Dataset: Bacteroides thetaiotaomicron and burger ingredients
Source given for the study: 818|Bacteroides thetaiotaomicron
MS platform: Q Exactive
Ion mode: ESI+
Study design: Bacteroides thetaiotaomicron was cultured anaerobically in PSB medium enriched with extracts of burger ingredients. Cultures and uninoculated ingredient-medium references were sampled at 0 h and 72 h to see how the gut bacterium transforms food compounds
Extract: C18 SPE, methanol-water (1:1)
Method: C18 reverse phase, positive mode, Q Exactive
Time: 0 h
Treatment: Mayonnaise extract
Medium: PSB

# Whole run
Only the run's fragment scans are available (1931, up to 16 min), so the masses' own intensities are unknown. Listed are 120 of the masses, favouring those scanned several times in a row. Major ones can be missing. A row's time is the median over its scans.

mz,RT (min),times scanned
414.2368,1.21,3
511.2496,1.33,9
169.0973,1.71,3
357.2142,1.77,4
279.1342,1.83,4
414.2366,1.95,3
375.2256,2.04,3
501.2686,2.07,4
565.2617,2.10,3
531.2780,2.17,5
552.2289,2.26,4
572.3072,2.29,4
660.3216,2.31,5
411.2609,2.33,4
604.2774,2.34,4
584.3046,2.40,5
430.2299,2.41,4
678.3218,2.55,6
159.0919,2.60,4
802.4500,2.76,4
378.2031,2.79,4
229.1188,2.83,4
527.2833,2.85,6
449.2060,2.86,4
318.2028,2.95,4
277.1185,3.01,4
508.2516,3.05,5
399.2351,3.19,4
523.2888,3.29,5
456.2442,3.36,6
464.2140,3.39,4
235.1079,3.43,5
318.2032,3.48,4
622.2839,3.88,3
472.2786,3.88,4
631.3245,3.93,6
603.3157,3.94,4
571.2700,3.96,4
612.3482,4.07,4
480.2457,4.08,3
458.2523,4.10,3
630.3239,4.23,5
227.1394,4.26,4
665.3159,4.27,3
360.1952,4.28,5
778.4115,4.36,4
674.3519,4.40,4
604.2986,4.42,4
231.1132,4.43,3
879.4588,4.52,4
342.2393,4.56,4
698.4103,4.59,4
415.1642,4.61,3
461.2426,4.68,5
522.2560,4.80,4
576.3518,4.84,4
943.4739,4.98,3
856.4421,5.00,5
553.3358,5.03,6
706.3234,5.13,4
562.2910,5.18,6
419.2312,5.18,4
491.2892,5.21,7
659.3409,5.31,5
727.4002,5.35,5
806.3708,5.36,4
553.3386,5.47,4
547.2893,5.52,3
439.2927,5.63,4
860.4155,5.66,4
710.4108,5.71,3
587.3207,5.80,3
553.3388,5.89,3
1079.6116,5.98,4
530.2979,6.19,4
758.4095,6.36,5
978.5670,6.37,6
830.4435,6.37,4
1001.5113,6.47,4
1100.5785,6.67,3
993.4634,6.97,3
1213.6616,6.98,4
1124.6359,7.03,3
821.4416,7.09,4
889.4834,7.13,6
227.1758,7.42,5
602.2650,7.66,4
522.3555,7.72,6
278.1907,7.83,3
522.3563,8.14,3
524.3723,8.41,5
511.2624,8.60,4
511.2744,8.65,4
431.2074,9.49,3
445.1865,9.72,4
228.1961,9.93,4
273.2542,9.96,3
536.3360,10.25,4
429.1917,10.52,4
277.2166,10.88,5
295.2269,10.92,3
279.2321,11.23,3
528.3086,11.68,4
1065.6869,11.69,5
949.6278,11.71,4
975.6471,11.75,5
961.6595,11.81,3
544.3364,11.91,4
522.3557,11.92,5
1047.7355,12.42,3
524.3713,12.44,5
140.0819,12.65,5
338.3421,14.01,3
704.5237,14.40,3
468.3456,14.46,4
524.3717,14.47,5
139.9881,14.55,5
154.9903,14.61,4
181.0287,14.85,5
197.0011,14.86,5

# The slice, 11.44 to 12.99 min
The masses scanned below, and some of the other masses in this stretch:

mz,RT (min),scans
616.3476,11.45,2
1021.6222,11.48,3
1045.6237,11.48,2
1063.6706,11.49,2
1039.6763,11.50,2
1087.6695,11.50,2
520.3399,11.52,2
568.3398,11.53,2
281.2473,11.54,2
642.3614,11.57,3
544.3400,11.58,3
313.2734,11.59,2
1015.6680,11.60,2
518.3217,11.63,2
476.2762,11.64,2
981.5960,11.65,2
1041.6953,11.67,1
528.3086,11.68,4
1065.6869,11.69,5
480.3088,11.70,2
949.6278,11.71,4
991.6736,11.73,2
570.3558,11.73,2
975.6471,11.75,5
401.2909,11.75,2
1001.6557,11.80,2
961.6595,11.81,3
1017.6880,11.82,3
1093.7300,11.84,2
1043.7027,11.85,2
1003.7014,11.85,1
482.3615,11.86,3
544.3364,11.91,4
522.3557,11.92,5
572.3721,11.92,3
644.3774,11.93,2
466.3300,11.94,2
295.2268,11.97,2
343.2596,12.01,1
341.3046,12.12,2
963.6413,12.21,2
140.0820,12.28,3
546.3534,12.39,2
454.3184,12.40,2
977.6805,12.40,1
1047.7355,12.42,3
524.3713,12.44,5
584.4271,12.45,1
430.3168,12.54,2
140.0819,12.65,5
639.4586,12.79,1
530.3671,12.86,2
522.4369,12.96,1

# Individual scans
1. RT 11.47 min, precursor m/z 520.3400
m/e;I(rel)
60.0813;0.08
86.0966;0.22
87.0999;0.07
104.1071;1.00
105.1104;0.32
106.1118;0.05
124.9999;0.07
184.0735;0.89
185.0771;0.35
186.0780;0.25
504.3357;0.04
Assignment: [M+H]+ of LPC 18:2, C26H50NO7P (rule-based lipid annotation).
Peak assignments: 60.0813 = C3H10N+ | 86.0966 = C5H12N+ | 104.1071 = C5H14NO+ | 124.9999 = C2H6O4P+ | 184.0735 = C5H15NO4P+

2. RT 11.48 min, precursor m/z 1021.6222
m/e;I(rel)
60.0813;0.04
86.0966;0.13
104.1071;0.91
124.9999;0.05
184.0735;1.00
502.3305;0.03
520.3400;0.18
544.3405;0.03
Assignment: Fragments with one fitting formula: 104.1071 C5H14NO+, 86.0966 C5H12N+. Often a marker: 104.1071 (choline); isomers are possible.

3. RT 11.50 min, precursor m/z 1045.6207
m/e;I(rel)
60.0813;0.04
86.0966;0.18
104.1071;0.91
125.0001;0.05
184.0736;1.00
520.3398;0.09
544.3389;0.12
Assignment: Fragments with one fitting formula: 104.1071 C5H14NO+, 86.0966 C5H12N+. Often a marker: 104.1071 (choline); isomers are possible.

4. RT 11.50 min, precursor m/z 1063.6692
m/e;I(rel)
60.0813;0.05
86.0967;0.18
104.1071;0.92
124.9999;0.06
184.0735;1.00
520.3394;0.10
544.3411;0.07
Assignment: Fragments with one fitting formula: 104.1071 C5H14NO+, 86.0967 C5H12N+. Often a marker: 104.1071 (choline); isomers are possible.

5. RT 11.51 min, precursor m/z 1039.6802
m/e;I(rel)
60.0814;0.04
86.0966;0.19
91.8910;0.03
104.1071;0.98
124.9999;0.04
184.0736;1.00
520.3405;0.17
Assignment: Appears at about the same time as scan 1, and together they fit one molecule, C26H50NO7P, as [M+H]+ there and [2M+H]+ here. That would make the ion C52H101N2O14P2+.
Peak assignments: 60.0814 = C3H10N+ | 86.0966 = C5H12N+ | 104.1071 = C5H14NO+ | 124.9999 = C2H6O4P+ | 184.0736 = C5H15NO4P+

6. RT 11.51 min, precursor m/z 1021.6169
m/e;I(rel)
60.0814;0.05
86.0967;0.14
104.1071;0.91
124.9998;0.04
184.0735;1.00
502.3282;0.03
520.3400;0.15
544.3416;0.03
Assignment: Fragments with one fitting formula: 104.1071 C5H14NO+, 86.0967 C5H12N+, 60.0814 C3H10N+. Often a marker: 104.1071 (choline); isomers are possible.

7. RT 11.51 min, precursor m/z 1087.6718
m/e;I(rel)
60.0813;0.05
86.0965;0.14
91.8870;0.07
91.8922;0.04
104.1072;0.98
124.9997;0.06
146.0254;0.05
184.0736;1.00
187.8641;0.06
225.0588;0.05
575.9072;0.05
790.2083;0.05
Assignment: A weak lead: LPC 20:4, C28H50NO7P, [2M+H]+. This ion alone may not settle the call. (p = 0.55).
Peak assignments: 60.0813 = C3H10N+ | 86.0965 = C5H12N+ | 104.1072 = C5H14NO+ | 124.9997 = C2H6O4P+ | 184.0736 = C5H15NO4P+

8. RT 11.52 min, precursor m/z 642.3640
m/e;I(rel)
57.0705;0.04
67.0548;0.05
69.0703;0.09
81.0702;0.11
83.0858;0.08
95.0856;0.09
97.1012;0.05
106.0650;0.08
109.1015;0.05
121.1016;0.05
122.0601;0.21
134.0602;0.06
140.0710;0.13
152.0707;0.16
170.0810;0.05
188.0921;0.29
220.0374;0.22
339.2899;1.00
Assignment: Formula candidates: C36H52NO9+ 0.56. Assuming C36H52NO9+: peaks explained: 339.2899 C21H39O3+, 188.0921 C8H14NO4+, 170.0810 C8H12NO3+, 152.0707 C8H10NO2+, 121.1016 C9H13+, 109.1015 C8H13+, 97.1012 C7H13+, 95.0856 C7H11+, 83.0858 C6H11+, 81.0702 C6H9+, 69.0703 C5H9+, 67.0548 C5H7+, 57.0705 C4H9+.

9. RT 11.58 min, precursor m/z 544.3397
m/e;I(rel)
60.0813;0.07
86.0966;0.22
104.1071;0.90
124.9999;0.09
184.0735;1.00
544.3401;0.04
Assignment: Comes out with scan 7, and the two masses fit one molecule, C28H50NO7P, as [2M+H]+ there and [M+H]+ here. [M+H]+ of LPC 20:4, C28H50NO7P (rule-based lipid annotation).
Peak assignments: 60.0813 = C3H10N+ | 86.0966 = C5H12N+ | 104.1071 = C5H14NO+ | 124.9999 = C2H6O4P+ | 184.0735 = C5H15NO4P+ | 544.3401 = precursor

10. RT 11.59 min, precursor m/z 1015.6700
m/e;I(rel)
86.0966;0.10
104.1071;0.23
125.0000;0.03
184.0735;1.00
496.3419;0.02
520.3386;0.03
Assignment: Fragments with one fitting formula: 104.1071 C5H14NO+, 86.0966 C5H12N+. Often a marker: 104.1071 (choline); isomers are possible.

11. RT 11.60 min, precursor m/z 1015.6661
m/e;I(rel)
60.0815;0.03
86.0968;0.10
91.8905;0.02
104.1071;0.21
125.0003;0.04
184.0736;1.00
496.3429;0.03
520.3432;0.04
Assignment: Best ion formula, uncertain: C48H100N2NaO14P2+. The selected precursor is its M+2 isotope peak. (p = 0.55)

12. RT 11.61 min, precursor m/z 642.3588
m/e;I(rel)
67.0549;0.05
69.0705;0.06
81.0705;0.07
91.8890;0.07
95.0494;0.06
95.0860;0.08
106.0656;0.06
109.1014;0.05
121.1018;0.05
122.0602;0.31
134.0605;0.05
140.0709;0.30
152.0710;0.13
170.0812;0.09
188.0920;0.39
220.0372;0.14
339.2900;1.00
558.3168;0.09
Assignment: Formula candidates: C43H48NO4+ 0.36. Fragments with one fitting formula: 170.0812 C8H12NO3+, 152.0710 C8H10NO2+, 140.0709 C7H10NO2+, 122.0602 C7H8NO+, 109.1014 C8H13+, 106.0656 C7H8N+, 95.0860 C7H11+, 95.0494 C6H7O+, 81.0705 C6H9+, 69.0705 C5H9+.

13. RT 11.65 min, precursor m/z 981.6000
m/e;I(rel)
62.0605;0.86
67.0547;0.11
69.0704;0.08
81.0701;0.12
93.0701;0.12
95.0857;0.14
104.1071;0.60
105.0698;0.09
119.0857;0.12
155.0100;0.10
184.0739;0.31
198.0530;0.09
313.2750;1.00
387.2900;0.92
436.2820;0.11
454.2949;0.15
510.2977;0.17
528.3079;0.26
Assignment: Fragments with one fitting formula: 119.0857 C9H11+, 105.0698 C8H9+, 104.1071 C5H14NO+, 95.0857 C7H11+, 93.0701 C7H9+, 81.0701 C6H9+, 69.0704 C5H9+, 67.0547 C5H7+, 62.0605 C2H8NO+. Often a marker: 104.1071 (choline); isomers are possible.

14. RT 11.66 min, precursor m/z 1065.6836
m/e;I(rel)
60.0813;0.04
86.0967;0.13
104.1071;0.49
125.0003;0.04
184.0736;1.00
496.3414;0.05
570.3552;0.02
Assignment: Probably LPC 18:1, C26H52NO7P, as [2M+Na]+. This ion alone may not settle the call. (p = 0.86).
Peak assignments: 60.0813 = C3H10N+ | 86.0967 = C5H12N+ | 104.1071 = C5H14NO+

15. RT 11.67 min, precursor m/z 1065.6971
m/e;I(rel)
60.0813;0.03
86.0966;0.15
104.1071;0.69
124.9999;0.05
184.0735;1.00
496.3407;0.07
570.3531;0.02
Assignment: Fragments with one fitting formula: 104.1071 C5H14NO+, 86.0966 C5H12N+. Often a marker: 104.1071 (choline); isomers are possible.

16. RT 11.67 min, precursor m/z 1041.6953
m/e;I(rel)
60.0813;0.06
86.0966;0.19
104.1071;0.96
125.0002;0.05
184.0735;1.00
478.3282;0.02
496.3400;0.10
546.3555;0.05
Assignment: Fragments with one fitting formula: 104.1071 C5H14NO+, 86.0966 C5H12N+, 60.0813 C3H10N+. Often a marker: 104.1071 (choline); isomers are possible.

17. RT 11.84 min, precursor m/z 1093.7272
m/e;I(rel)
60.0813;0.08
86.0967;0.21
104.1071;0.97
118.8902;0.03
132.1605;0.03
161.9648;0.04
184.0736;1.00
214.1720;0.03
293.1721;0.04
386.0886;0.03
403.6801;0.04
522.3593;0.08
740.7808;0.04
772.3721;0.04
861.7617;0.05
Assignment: Fragments with one fitting formula: 104.1071 C5H14NO+, 86.0967 C5H12N+, 60.0813 C3H10N+. Often a marker: 104.1071 (choline); isomers are possible.

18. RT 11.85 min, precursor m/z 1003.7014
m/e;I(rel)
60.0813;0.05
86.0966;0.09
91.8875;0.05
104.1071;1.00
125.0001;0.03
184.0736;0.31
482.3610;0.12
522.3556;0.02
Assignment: Fragments with one fitting formula: 104.1071 C5H14NO+, 86.0966 C5H12N+, 60.0813 C3H10N+. Often a marker: 104.1071 (choline); isomers are possible.

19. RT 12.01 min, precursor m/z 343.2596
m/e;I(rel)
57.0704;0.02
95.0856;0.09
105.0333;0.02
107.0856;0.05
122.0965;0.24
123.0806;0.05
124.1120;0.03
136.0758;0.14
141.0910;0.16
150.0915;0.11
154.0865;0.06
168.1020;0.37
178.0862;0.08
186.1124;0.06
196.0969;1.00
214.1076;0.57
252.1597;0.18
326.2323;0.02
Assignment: Likely formula C18H31NO4 ([M+NH4]+, ion C18H35N2O4+). (p = 0.99).
Peak assignments: 95.0856 = C7H11+ | 107.0856 = C8H11+ | 122.0965 = C8H12N+ | 123.0806 = C8H11O+ | 136.0758 = C8H10NO+ | 141.0910 = C8H13O2+ | 150.0915 = C9H12NO+ | 154.0865 = C8H12NO2+ | 168.1020 = C9H14NO2+ | 178.0862 = C10H12NO2+ | 186.1124 = C9H16NO3+ | 214.1076 = C10H16NO4+

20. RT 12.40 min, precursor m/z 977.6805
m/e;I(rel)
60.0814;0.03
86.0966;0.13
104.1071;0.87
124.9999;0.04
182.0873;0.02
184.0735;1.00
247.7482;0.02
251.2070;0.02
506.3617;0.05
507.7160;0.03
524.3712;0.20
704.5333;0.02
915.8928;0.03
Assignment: Fragments with one fitting formula: 104.1071 C5H14NO+, 86.0966 C5H12N+. Often a marker: 104.1071 (choline); isomers are possible.

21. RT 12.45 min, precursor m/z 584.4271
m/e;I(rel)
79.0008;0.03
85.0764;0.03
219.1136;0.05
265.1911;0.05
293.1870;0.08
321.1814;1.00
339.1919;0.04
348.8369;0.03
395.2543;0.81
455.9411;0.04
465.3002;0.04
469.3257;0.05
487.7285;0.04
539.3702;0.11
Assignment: Formula candidates: C31H58N3O7+ 0.08. Precursor loses C2H7N to 539.3702.

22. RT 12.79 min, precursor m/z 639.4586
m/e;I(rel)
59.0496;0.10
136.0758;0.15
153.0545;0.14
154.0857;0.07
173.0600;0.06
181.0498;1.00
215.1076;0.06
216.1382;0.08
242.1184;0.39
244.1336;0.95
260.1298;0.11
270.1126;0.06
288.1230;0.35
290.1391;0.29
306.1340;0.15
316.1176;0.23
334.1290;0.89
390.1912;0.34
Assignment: Fragments with one fitting formula: 136.0758 C8H10NO+, 59.0496 C3H7O+. Often a marker: 136.0758 (tyrosine immonium); isomers are possible.

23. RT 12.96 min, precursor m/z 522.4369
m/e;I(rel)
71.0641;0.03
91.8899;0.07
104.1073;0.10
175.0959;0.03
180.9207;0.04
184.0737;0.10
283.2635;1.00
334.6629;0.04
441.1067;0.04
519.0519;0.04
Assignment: [M+NH4]+ of C28H56O7; probably CCCCCCCCCCCCCCCC(=O)OCCOCCOCCOCCOCCOCC or a near isomer. (p = 0.73).
Peak assignments: 283.2635 = C18H35O2+

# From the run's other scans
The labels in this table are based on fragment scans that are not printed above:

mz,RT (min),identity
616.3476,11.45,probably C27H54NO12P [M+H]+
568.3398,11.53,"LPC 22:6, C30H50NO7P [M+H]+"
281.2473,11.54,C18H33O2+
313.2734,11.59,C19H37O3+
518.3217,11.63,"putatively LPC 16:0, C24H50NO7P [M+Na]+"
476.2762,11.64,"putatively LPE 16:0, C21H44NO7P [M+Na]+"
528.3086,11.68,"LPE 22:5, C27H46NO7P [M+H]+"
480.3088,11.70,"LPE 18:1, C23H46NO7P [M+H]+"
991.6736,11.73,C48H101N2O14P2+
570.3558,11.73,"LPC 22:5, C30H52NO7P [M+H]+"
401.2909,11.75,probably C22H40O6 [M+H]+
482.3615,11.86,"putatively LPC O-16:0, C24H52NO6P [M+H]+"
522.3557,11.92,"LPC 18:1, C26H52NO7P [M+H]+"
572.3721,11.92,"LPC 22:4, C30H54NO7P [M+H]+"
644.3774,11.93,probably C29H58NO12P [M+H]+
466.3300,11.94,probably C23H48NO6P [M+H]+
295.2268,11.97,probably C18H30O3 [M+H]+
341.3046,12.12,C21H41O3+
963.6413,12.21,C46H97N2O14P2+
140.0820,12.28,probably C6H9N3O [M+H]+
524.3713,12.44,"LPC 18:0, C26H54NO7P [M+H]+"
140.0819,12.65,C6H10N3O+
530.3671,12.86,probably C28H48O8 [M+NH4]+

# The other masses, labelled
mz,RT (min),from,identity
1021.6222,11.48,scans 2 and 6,no label
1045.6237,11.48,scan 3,no label
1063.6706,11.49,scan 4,no label
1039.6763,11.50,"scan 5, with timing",probably [2M+H]+ of the molecule that gives 520.3399 (LPC 18:2)
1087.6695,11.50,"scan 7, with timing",probably [2M+H]+ of the molecule that gives 544.3400 (LPC 20:4)
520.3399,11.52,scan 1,"LPC 18:2, C26H50NO7P [M+H]+"
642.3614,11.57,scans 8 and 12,no label
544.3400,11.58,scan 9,"LPC 20:4, C28H50NO7P [M+H]+"
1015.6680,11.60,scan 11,perhaps an isotope peak of C48H100N2NaO14P2+
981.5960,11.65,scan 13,no label
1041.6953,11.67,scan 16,no label
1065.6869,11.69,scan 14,"likely LPC 18:1, C26H52NO7P [2M+Na]+"
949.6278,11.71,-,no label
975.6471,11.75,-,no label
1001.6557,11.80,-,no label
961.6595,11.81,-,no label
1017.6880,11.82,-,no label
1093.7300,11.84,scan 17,no label
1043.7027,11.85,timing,probably [2M+H]+ of the molecule that gives 522.3557 (LPC 18:1)
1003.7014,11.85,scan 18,no label
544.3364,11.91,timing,probably [M+Na]+ of the molecule that gives 522.3557 (LPC 18:1)
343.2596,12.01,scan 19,probably C18H31NO4 [M+NH4]+
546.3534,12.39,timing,probably [M+Na]+ of the molecule that gives 524.3713 (LPC 18:0)
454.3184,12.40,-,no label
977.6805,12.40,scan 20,no label
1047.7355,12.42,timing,probably [2M+H]+ of the molecule that gives 524.3713 (LPC 18:0)
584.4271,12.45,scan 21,no label
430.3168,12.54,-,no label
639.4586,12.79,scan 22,no label
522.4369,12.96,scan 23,"likely CCCCCCCCCCCCCCCC(=O)OCCOCCOCCOCCOCCOCC or an isomer, C28H56O7 [M+NH4]+, usually a lab contaminant"

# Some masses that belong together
- At 11.52 min, 2 masses probably come from one molecule, LPC 18:2 (C26H50NO7P): 520.3399 [M+H]+ and 1039.6763 [2M+H]+.
- At 11.58 min, 2 masses probably come from one molecule, LPC 20:4 (C28H50NO7P): 544.3400 [M+H]+ and 1087.6695 [2M+H]+.
- At 11.92 min, 3 masses probably come from one molecule, LPC 18:1 (C26H52NO7P): 522.3557 [M+H]+, 544.3364 [M+Na]+ and 1043.7027 [2M+H]+.
- At 12.44 min, 3 masses probably come from one molecule, LPC 18:0 (C26H54NO7P): 524.3713 [M+H]+, 546.3534 [M+Na]+ and 1047.7355 [2M+H]+.